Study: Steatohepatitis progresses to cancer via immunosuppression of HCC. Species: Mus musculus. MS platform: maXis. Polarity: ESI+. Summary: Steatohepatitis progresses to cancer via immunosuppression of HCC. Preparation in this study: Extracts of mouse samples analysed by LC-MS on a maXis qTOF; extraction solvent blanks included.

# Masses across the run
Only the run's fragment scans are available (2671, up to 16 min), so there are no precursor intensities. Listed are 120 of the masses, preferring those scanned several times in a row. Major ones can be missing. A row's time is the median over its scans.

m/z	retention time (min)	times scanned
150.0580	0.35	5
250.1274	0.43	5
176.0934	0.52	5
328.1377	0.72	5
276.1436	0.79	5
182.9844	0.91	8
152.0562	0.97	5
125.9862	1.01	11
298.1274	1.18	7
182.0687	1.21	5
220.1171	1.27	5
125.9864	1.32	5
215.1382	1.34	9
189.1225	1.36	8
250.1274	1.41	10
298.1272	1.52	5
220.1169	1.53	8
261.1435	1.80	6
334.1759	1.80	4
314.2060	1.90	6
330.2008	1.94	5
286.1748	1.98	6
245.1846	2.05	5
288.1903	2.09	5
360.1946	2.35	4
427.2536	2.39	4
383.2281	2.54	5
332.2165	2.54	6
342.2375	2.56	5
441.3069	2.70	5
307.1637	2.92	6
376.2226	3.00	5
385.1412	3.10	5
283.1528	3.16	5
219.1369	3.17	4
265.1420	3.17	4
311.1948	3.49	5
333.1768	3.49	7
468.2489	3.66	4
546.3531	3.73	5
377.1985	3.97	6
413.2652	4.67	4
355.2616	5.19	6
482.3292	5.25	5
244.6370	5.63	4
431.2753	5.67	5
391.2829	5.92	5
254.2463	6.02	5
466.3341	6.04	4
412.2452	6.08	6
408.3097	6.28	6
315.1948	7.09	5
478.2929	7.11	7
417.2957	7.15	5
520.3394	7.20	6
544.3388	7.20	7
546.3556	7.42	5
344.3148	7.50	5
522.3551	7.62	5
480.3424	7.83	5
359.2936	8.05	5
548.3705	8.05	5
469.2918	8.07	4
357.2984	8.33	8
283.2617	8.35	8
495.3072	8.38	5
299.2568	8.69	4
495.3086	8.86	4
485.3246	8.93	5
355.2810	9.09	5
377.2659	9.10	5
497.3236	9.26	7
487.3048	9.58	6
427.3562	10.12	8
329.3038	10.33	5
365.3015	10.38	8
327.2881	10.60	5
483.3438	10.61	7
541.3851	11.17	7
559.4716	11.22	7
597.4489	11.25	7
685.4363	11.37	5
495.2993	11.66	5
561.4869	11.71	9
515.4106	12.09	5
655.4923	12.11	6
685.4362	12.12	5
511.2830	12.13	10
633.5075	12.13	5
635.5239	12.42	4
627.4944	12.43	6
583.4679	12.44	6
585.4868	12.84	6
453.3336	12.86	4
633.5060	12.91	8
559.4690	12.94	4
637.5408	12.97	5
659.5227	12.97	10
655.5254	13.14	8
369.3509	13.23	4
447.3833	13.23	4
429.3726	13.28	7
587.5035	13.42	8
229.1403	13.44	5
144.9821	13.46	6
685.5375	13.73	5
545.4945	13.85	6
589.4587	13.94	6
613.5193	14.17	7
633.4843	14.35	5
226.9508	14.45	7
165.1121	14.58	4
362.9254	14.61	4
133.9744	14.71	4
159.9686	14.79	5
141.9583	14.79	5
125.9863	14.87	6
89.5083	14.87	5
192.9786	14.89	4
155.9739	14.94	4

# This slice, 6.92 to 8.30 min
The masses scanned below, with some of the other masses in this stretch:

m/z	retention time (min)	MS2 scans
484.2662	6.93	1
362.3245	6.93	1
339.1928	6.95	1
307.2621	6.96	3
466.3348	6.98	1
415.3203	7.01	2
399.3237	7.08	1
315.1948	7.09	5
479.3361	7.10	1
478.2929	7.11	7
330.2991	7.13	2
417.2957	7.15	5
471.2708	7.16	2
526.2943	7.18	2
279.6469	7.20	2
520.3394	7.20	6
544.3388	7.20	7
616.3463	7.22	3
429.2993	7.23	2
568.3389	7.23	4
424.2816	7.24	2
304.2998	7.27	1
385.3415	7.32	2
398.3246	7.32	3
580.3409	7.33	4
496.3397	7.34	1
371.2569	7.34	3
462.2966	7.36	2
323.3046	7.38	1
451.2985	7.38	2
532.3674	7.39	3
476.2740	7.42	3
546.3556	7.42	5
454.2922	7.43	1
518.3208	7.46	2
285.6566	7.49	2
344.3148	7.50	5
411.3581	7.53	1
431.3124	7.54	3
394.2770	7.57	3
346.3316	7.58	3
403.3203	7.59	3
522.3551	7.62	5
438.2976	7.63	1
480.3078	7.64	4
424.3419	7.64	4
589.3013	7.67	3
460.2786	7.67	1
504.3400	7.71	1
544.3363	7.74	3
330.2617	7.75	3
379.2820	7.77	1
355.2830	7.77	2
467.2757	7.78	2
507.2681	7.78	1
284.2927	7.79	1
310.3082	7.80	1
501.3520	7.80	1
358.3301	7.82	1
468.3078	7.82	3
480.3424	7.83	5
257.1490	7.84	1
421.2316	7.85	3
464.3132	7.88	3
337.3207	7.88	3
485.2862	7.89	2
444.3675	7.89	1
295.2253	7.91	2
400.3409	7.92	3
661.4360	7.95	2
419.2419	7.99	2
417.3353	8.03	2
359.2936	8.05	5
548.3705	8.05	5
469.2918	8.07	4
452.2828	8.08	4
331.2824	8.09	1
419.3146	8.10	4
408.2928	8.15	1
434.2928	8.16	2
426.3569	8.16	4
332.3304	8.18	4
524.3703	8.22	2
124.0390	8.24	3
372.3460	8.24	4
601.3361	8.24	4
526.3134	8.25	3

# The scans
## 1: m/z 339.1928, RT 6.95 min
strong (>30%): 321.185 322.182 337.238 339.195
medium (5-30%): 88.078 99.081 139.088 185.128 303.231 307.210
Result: Best ion formula, uncertain: C20H28NaO3+. This scan alone may not settle the call. Some main peaks are unassigned, so the spectrum may be mixed.

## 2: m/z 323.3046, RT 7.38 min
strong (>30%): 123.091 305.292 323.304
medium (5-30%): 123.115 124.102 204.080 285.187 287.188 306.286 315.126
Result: Best ion formula, uncertain: C20H39N2O+. Estimated probability 0.61.
Peaks:
- 323.304 = C20H39N2O+ (precursor)
- 305.292 = C20H37N2+ (H2O lost)
- 123.091 = C7H11N2+

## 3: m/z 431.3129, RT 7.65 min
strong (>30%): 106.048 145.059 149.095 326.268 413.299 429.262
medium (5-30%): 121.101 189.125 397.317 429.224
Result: The ion is C27H43O4+. This scan alone may not settle the call. Some main peaks are unassigned, so the spectrum may be mixed.

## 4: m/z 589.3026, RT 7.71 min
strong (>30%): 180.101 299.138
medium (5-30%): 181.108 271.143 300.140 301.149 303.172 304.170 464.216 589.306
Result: Tentatively C=CC1=C(C)C(Cc2[nH]c(Cc3[nH]c(C=C4NC(=O)C(C)=C4CC)c(C)c3CCC(=O)O)c(CCC(=O)O)c2C)NC1=O or a related isomer (C33H40N4O6, [M+H]+). Estimated probability 0.51. Class: Tetrapyrroles and derivatives.
Peaks:
- 589.306 = C33H41N4O6+ (precursor)
- 304.170 = C21H22NO+
- 301.149 = C12H21N4O5+
- 299.138 = C17H19N2O3+
- 271.143 = C16H19N2O2+
- 180.101 = C10H14NO2+

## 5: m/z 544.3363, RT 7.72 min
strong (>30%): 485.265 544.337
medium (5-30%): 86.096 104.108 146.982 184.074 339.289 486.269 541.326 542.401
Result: Likely formula C26H52NO7P ([M+Na]+, ion C26H52NNaO7P+). Estimated probability 0.94.
Peaks:
- 544.337 = C26H52NNaO7P+ (precursor)
- 485.265 = C23H43NaO7P+ (C3H9N lost)
- 146.982 = C2H5NaO4P+
- 104.108 = C5H14NO+
- 86.096 = C5H12N+

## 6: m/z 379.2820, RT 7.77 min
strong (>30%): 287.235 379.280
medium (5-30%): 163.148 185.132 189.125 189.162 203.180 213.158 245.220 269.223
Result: Best ion formula, uncertain: C23H39O4+.

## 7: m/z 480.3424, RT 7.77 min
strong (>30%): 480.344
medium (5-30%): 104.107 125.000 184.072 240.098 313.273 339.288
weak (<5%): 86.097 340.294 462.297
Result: Likely formula C24H50NO6P ([M+H]+, ion C24H51NO6P+). Estimated probability 0.96.
Peaks:
- 480.344 = C24H51NO6P+ (precursor)
- 339.288 = C21H39O3+
- 313.273 = C19H37O3+
- 240.098 = C8H19NO5P+
- 184.072 = C5H15NO4P+
- 125.000 = C2H6O4P+
- 104.107 = C5H14NO+
- 86.097 = C5H12N+

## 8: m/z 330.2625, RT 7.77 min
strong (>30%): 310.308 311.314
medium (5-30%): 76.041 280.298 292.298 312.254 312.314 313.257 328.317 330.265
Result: The ion is C18H36NO4+. This scan alone may not settle the call. Some main peaks are unassigned, so the spectrum may be mixed.

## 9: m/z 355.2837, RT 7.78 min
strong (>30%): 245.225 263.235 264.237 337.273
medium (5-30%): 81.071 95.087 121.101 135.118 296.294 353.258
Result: Tentatively the lipid MG 18:2 (C21H38O4, [M+H]+). Estimated probability 0.61.
Peaks:
- 337.273 = C21H37O3+ (H2O lost)
- 263.235 = C18H31O+ (C3H8O3 lost)
- 245.225 = C18H29+
- 121.101 = C9H13+
- 95.087 = C7H11+
- 81.071 = C6H9+

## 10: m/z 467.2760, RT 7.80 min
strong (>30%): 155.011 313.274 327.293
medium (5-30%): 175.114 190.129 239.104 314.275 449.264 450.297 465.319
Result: Best ion formula, uncertain: C22H44O8P+. This scan alone may not settle the call.

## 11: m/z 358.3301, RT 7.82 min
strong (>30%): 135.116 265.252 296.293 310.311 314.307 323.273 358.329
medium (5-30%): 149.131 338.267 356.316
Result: Best ion formula, uncertain: C21H44NO3+.

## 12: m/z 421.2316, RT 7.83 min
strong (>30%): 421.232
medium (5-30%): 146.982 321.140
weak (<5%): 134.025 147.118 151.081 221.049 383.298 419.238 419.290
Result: [M+Na]+ of C18H39O7P; best candidate, uncertain: Tri(butoxyethyl)phosphate, CCCCOCCOP(=O)(OCCOCCCC)OCCOCCCC. Estimated probability 0.58. Class: Organic phosphoric acids and derivatives.
Peaks:
- 421.232 = C18H39NaO7P+ (precursor)
- 321.140 = C12H27NaO6P+
- 147.118 = C11H15+
Ranked candidates for C18H39O7P [M+Na]+:
- Tri(butoxyethyl)phosphate, CCCCOCCOP(=O)(OCCOCCCC)OCCOCCCC: 67%
- other: 33%

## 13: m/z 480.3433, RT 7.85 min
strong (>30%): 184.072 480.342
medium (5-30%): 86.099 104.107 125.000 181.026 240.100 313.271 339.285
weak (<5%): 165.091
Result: Likely formula C24H50NO6P ([M+H]+, ion C24H51NO6P+). Estimated probability 0.93. Class: Glycerophospholipids.
Peaks:
- 480.342 = C24H51NO6P+ (precursor)
- 339.285 = C21H39O3+
- 313.271 = C19H37O3+
- 184.072 = C5H15NO4P+
- 165.091 = C10H13O2+
- 125.000 = C2H6O4P+
- 104.107 = C5H14NO+

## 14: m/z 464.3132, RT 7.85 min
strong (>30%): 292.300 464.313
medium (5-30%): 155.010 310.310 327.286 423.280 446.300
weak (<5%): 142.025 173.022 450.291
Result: Tentatively the lipid LPE O-18:2 (C23H46NO6P, [M+H]+). Estimated probability 0.54.
Peaks:
- 464.313 = C23H47NO6P+ (precursor)
- 446.300 = C23H45NO5P+ (H2O lost)
- 327.286 = C20H39O3+
- 310.310 = C20H40NO+
- 292.300 = C20H38N+
- 155.010 = C3H8O5P+
- 142.025 = C2H9NO4P+

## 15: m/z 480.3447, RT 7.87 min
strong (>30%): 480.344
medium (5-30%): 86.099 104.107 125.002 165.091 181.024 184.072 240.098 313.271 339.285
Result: Likely formula C24H50NO6P ([M+H]+, ion C24H51NO6P+). Estimated probability 0.96. Class: Glycerophospholipids.
Peaks:
- 480.344 = C24H51NO6P+ (precursor)
- 339.285 = C21H39O3+
- 313.271 = C19H37O3+
- 240.098 = C8H19NO5P+
- 184.072 = C5H15NO4P+
- 181.024 = C5H10O5P+
- 165.091 = C10H13O2+
- 104.107 = C5H14NO+

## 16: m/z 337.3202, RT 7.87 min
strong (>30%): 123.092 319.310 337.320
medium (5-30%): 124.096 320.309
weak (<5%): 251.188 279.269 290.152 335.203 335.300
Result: Best ion formula, uncertain: C21H41N2O+. Estimated probability 0.60.
Peaks:
- 337.320 = C21H41N2O+ (precursor)
- 319.310 = C21H39N2+ (H2O lost)
- 279.269 = C19H35O+ (C2H6N2 lost)
- 123.092 = C7H11N2+

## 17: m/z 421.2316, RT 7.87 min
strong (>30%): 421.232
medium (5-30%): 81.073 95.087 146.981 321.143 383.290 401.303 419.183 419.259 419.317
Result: Best ion formula, uncertain: C18H39NaO7P+. This scan alone may not settle the call.

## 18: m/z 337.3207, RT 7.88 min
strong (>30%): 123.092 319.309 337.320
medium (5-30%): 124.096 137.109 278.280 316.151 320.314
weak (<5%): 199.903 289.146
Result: Best ion formula, uncertain: C21H41N2O+. Estimated probability 0.86.
Peaks:
- 337.320 = C21H41N2O+ (precursor)
- 319.309 = C21H39N2+ (H2O lost)
- 123.092 = C7H11N2+

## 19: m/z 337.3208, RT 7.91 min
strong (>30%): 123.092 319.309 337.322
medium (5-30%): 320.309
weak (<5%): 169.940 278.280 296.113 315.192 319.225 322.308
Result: Best ion formula, uncertain: C21H41N2O+. Estimated probability 0.82.
Peaks:
- 337.322 = C21H41N2O+ (precursor)
- 319.309 = C21H39N2+ (H2O lost)
- 123.092 = C7H11N2+

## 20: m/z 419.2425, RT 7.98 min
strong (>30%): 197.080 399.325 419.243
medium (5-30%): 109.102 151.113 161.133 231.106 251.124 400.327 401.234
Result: Best ion formula, uncertain: C24H35O6+. Estimated probability 0.65.
Peaks:
- 419.243 = C24H35O6+ (precursor)
- 401.234 = C24H33O5+ (H2O lost)
- 251.124 = C14H19O4+
- 197.080 = C10H13O4+
- 161.133 = C12H17+
- 151.113 = C10H15O+
- 109.102 = C8H13+

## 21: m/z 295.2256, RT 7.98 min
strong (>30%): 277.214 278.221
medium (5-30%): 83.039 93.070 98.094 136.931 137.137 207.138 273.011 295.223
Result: Best ion formula, uncertain: C18H31O3+. Estimated probability 0.86.
Peaks:
- 295.223 = C18H31O3+ (precursor)
- 277.214 = C18H29O2+ (H2O lost)
- 207.138 = C13H19O2+ (C5H12O lost)
- 93.070 = C7H9+

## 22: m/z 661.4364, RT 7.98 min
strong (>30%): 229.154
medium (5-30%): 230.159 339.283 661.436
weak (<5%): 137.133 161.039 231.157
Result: Best ion formula, uncertain: C36H61N4O5S+. This scan alone may not settle the call. Estimated probability 0.71.
Peaks:
- 661.436 = C36H61N4O5S+ (precursor)
- 339.283 = C20H39N2S+
- 229.154 = C11H21N2O3+

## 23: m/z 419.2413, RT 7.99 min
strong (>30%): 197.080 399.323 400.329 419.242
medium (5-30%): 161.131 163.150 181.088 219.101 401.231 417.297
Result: The ion is C24H35O6+. This scan alone may not settle the call.

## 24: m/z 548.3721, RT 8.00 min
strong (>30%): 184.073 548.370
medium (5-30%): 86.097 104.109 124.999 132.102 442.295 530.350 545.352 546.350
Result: Tentatively the lipid LPC 20:2 (C28H54NO7P, [M+H]+). Estimated probability 0.61.
Peaks:
- 548.370 = C28H55NO7P+ (precursor)
- 442.295 = C20H45NO7P+
- 184.073 = C5H15NO4P+
- 132.102 = C6H14NO2+
- 124.999 = C2H6O4P+
- 86.097 = C5H12N+

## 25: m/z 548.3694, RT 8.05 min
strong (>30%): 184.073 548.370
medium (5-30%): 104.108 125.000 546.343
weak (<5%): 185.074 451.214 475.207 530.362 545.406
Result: Tentatively the lipid LPC 20:2 (C28H54NO7P, [M+H]+). Estimated probability 0.58.
Peaks:
- 548.370 = C28H55NO7P+ (precursor)
- 530.362 = C28H53NO6P+ (H2O lost)
- 184.073 = C5H15NO4P+
- 125.000 = C2H6O4P+
- 104.108 = C5H14NO+

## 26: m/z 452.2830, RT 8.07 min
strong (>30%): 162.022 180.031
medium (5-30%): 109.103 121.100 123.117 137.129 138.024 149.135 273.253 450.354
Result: [M+H]+ of C25H41NO4S; best candidate, uncertain: CC(=O)NC(CS(=O)CC=C(C)CCC=C(C)CCC=C(C)CCC=C(C)C)C(=O)O. Estimated probability 0.53.
Peaks:
- 180.031 = C5H10NO4S+
- 162.022 = C5H8NO3S+
- 123.117 = C9H15+
- 121.100 = C9H13+
Ranked candidates for C25H41NO4S [M+H]+:
- CC(=O)NC(CS(=O)CC=C(C)CCC=C(C)CCC=C(C)CCC=C(C)C)C(=O)O: 53%
- other: 47%

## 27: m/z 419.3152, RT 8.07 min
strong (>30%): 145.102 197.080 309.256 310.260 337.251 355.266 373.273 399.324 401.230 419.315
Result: Best ion formula, uncertain: C26H43O4+. Estimated probability 0.65. Class: Steroids and steroid derivatives.
Peaks:
- 419.315 = C26H43O4+ (precursor)
- 373.273 = C24H37O3+ (C2H6O lost)
- 355.266 = C24H35O2+
- 337.251 = C24H33O+
- 309.256 = C23H33+
- 197.080 = C10H13O4+
- 145.102 = C11H13+

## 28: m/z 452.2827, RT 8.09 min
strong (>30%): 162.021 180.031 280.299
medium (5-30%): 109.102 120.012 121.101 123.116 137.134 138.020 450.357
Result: [M+H]+ of C25H41NO4S; best candidate, uncertain: CC(=O)NC(CS(=O)CC=C(C)CCC=C(C)CCC=C(C)CCC=C(C)C)C(=O)O. Estimated probability 0.53.
Peaks:
- 280.299 = C19H38N+
- 180.031 = C5H10NO4S+
- 162.021 = C5H8NO3S+
- 138.020 = C3H8NO3S+
- 123.116 = C9H15+
- 121.101 = C9H13+
- 120.012 = C3H6NO2S+
- 109.102 = C8H13+
Ranked candidates for C25H41NO4S [M+H]+:
- CC(=O)NC(CS(=O)CC=C(C)CCC=C(C)CCC=C(C)CCC=C(C)C)C(=O)O: 53%
- other: 47%

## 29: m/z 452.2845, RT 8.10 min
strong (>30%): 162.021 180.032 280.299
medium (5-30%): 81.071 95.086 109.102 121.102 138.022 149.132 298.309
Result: [M+H]+ of C25H41NO4S; best candidate, uncertain: CC(=O)NC(CS(=O)CC=C(C)CCC=C(C)CCC=C(C)CCC=C(C)C)C(=O)O. Estimated probability 0.52.
Peaks:
- 280.299 = C19H38N+
- 180.032 = C5H10NO4S+
- 162.021 = C5H8NO3S+
- 149.132 = C11H17+
- 138.022 = C3H8NO3S+
- 121.102 = C9H13+
- 109.102 = C8H13+
- 95.086 = C7H11+
- 81.071 = C6H9+
Ranked candidates for C25H41NO4S [M+H]+:
- CC(=O)NC(CS(=O)CC=C(C)CCC=C(C)CCC=C(C)CCC=C(C)C)C(=O)O: 52%
- other: 48%

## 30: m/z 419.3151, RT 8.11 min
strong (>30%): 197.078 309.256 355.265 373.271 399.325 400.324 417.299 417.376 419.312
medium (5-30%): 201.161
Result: Best ion formula, uncertain: C26H43O4+.

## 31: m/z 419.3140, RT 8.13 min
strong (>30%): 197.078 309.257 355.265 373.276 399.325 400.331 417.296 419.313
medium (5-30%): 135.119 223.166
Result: Best ion formula, uncertain: C26H43O4+.

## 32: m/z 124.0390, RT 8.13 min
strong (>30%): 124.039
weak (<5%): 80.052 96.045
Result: Best ion formula, uncertain: C6H6NO2+. This scan alone may not settle the call.

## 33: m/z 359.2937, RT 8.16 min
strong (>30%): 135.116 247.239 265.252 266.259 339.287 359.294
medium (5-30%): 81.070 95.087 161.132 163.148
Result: Best ion formula, uncertain: C24H39O2+. Estimated probability 0.82.
Peaks:
- 359.294 = C24H39O2+ (precursor)
- 265.252 = C18H33O+ (C6H6O lost)
- 247.239 = C18H31+
- 163.148 = C12H19+
- 161.132 = C12H17+
- 135.116 = C10H15+
- 95.087 = C7H11+
- 81.070 = C6H9+
Ranked candidates for C24H38O2 [M+H]+:
- phenyl (Z)-octadec-9-enoate, CCCCCCCCC=CCCCCCCCC(=O)Oc1ccccc1: 10%
- phenyl (E)-octadec-11-enoate, CCCCCCC=CCCCCCCCCCC(=O)Oc1ccccc1: 6%
- other: 84%

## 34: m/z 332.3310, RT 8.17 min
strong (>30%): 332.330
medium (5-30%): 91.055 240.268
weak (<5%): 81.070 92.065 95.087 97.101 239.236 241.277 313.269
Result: Likely Benzyl-dimethyl-tetradecylammonium, CCCCCCCCCCCCCC[N+](C)(C)Cc1ccccc1 or a close isomer (C23H42N, [M]+). Estimated probability 0.89. Class: Benzene and substituted derivatives.
Peaks:
- 332.330 = C23H42N+ (precursor)
- 240.268 = C16H34N+ (C7H8 lost)
- 97.101 = C7H13+
- 91.055 = C7H7+
- 81.070 = C6H9+

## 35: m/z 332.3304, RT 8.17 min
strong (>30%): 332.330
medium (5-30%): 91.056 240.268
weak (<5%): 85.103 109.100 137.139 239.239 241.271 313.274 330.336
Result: Likely Benzyl-dimethyl-tetradecylammonium, CCCCCCCCCCCCCC[N+](C)(C)Cc1ccccc1 or a close isomer (C23H42N, [M]+). Estimated probability 0.89. Class: Benzene and substituted derivatives.
Peaks:
- 332.330 = C23H42N+ (precursor)
- 240.268 = C16H34N+ (C7H8 lost)
- 109.100 = C8H13+
- 91.056 = C7H7+

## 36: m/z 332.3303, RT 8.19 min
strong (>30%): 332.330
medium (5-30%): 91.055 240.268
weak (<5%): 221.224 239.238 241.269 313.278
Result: Tentatively Benzyl-dimethyl-tetradecylammonium, CCCCCCCCCCCCCC[N+](C)(C)Cc1ccccc1 or a related isomer (C23H42N, [M]+). Estimated probability 0.54. Class: Benzene and substituted derivatives. This scan alone may not settle the call.
Peaks:
- 332.330 = C23H42N+ (precursor)
- 240.268 = C16H34N+ (C7H8 lost)
- 91.055 = C7H7+

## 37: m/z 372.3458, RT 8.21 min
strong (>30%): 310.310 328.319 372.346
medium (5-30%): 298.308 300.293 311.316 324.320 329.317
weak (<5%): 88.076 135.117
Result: The ion is C22H46NO3+. Estimated probability 0.99.
Peaks:
- 372.346 = C22H46NO3+ (precursor)
- 328.319 = C20H42NO2+ (C2H4O lost)
- 310.310 = C20H40NO+ (C2H6O2 lost)
- 298.308 = C19H40NO+ (C3H6O2 lost)
- 135.117 = C10H15+
- 88.076 = C4H10NO+

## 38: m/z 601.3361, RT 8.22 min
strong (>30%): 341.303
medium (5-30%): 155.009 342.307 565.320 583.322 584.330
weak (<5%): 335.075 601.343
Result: Likely the lipid LPI 18:0 (C27H53O12P, [M+H]+). Estimated probability 0.77.
Peaks:
- 583.322 = C27H52O11P+ (H2O lost)
- 341.303 = C21H41O3+
- 155.009 = C3H8O5P+

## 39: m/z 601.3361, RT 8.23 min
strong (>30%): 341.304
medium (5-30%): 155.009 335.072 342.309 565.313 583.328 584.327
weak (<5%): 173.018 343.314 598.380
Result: Likely the lipid LPI 18:0 (C27H53O12P, [M+H]+). Estimated probability 0.77.
Peaks:
- 583.328 = C27H52O11P+ (H2O lost)
- 565.313 = C27H50O10P+ (2 H2O lost)
- 341.304 = C21H41O3+
- 335.072 = C9H20O11P+
- 155.009 = C3H8O5P+

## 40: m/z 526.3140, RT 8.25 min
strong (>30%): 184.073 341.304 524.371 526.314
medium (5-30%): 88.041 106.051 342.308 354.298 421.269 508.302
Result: Tentatively the lipid LPS 18:0 (C24H48NO9P, [M+H]+). Estimated probability 0.56.
Peaks:
- 526.314 = C24H49NO9P+ (precursor)
- 508.302 = C24H47NO8P+ (H2O lost)
- 421.269 = C21H42O6P+
- 354.298 = C21H40NO3+
- 341.304 = C21H41O3+
- 184.073 = C5H15NO4P+
- 106.051 = C3H8NO3+
- 88.041 = C3H6NO2+

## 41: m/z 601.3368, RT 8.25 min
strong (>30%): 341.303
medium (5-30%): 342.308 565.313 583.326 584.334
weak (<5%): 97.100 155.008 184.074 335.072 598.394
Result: Likely the lipid LPI 18:0 (C27H53O12P, [M+H]+). Estimated probability 0.77.
Peaks:
- 583.326 = C27H52O11P+ (H2O lost)
- 565.313 = C27H50O10P+ (2 H2O lost)
- 341.303 = C21H41O3+
- 335.072 = C9H20O11P+

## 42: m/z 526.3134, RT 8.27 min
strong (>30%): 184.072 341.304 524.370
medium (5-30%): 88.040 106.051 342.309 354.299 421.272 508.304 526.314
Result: Tentatively the lipid LPS 18:0 (C24H48NO9P, [M+H]+). Estimated probability 0.57.
Peaks:
- 526.314 = C24H49NO9P+ (precursor)
- 508.304 = C24H47NO8P+ (H2O lost)
- 421.272 = C21H42O6P+
- 354.299 = C21H40NO3+
- 341.304 = C21H41O3+
- 184.072 = C5H15NO4P+
- 106.051 = C3H8NO3+
- 88.040 = C3H6NO2+

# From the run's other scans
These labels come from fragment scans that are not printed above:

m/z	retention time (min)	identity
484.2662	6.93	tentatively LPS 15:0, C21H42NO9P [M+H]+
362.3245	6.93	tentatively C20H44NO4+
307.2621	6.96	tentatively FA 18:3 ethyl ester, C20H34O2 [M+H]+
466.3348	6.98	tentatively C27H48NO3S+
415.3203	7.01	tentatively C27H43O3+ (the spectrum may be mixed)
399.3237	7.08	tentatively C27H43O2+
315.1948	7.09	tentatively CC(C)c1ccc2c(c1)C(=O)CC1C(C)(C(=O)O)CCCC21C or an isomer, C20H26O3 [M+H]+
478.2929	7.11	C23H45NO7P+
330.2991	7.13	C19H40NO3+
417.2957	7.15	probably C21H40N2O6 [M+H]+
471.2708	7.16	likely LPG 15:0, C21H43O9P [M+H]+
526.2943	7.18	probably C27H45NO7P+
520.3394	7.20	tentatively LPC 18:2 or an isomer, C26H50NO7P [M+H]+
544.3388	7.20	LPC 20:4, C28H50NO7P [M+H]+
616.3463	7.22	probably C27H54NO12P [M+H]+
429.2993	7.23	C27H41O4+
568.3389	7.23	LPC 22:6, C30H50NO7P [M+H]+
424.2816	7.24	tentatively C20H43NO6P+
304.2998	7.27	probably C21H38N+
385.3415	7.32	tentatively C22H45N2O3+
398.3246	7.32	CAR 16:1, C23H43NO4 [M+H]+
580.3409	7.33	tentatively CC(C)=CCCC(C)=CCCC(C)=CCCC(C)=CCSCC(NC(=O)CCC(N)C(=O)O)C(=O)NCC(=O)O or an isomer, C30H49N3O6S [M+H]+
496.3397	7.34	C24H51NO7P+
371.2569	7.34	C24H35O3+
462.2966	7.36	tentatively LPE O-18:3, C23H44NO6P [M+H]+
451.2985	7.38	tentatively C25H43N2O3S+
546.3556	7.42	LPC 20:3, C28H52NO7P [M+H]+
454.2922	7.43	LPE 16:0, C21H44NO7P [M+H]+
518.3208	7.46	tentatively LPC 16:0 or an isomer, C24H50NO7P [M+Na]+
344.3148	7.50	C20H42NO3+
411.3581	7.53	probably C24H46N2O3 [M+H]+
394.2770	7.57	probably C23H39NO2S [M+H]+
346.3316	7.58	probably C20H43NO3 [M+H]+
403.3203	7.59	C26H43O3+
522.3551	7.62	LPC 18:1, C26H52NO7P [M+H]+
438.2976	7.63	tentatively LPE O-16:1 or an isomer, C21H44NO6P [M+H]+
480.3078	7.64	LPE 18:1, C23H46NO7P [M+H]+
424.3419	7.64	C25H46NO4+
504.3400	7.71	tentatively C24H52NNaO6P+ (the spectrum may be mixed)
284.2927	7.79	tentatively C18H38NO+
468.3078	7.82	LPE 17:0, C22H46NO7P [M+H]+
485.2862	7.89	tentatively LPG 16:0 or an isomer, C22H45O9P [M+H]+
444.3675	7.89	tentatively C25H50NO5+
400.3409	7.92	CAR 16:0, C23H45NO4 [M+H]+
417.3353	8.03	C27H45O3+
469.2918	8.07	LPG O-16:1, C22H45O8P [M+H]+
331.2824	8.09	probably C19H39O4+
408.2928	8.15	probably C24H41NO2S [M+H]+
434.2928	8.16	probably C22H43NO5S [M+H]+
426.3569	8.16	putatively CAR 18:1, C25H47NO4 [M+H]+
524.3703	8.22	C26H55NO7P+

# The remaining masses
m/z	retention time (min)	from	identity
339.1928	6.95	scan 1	tentatively C20H28NaO3+ (the spectrum may be mixed)
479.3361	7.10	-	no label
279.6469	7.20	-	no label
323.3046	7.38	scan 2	tentatively C20H39N2O+
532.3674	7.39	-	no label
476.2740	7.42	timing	probably [M+Na]+ of the molecule that gives 454.2922 (LPE 16:0)
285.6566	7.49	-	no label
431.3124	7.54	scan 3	probably C27H43O4+ (the spectrum may be mixed)
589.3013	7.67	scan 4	tentatively C=CC1=C(C)C(Cc2[nH]c(Cc3[nH]c(C=C4NC(=O)C(C)=C4CC)c(C)c3CCC(=O)O)c(CCC(=O)O)c2C)NC1=O or an isomer, C33H40N4O6 [M+H]+
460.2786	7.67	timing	probably [M+Na]+ of the molecule that gives 438.2976 (tentatively LPE O-16:1 or an isomer)
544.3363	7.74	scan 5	probably C26H52NO7P [M+Na]+
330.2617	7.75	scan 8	probably C18H36NO4+ (the spectrum may be mixed)
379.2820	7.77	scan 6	tentatively C23H39O4+
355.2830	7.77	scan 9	tentatively MG 18:2, C21H38O4 [M+H]+
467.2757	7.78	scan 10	tentatively C22H44O8P+
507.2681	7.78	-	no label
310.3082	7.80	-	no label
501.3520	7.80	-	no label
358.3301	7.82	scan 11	tentatively C21H44NO3+
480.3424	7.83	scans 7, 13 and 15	probably C24H50NO6P [M+H]+
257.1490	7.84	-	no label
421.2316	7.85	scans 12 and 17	tentatively Tri(butoxyethyl)phosphate, C18H39O7P [M+Na]+, usually a lab contaminant
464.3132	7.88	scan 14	tentatively LPE O-18:2, C23H46NO6P [M+H]+
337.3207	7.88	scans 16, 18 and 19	tentatively C21H41N2O+
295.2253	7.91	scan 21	tentatively C18H31O3+
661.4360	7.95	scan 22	tentatively C36H61N4O5S+
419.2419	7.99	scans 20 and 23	tentatively C24H35O6+
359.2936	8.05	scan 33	tentatively C24H39O2+
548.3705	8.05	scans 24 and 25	tentatively LPC 20:2, C28H54NO7P [M+H]+
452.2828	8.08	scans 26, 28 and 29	tentatively CC(=O)NC(CS(=O)CC=C(C)CCC=C(C)CCC=C(C)CCC=C(C)C)C(=O)O, C25H41NO4S [M+H]+
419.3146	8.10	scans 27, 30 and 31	tentatively C26H43O4+
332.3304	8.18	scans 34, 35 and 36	likely Benzyl-dimethyl-tetradecylammonium or an isomer, C23H42N [M]+, usually a lab contaminant
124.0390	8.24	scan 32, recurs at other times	tentatively C6H6NO2+ (perhaps background, or a peak's tail)
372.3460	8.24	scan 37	C22H46NO3+
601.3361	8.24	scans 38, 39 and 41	likely LPI 18:0, C27H53O12P [M+H]+
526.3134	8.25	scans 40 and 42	tentatively LPS 18:0, C24H48NO9P [M+H]+

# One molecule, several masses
- At 7.43 min, 2 masses probably come from one molecule, LPE 16:0 (C21H44NO7P): 454.2922 [M+H]+ and 476.2740 [M+Na]+.
- At 7.63 min, 2 masses probably come from one molecule, tentatively LPE O-16:1 or an isomer (C21H44NO6P): 438.2976 [M+H]+ and 460.2786 [M+Na]+.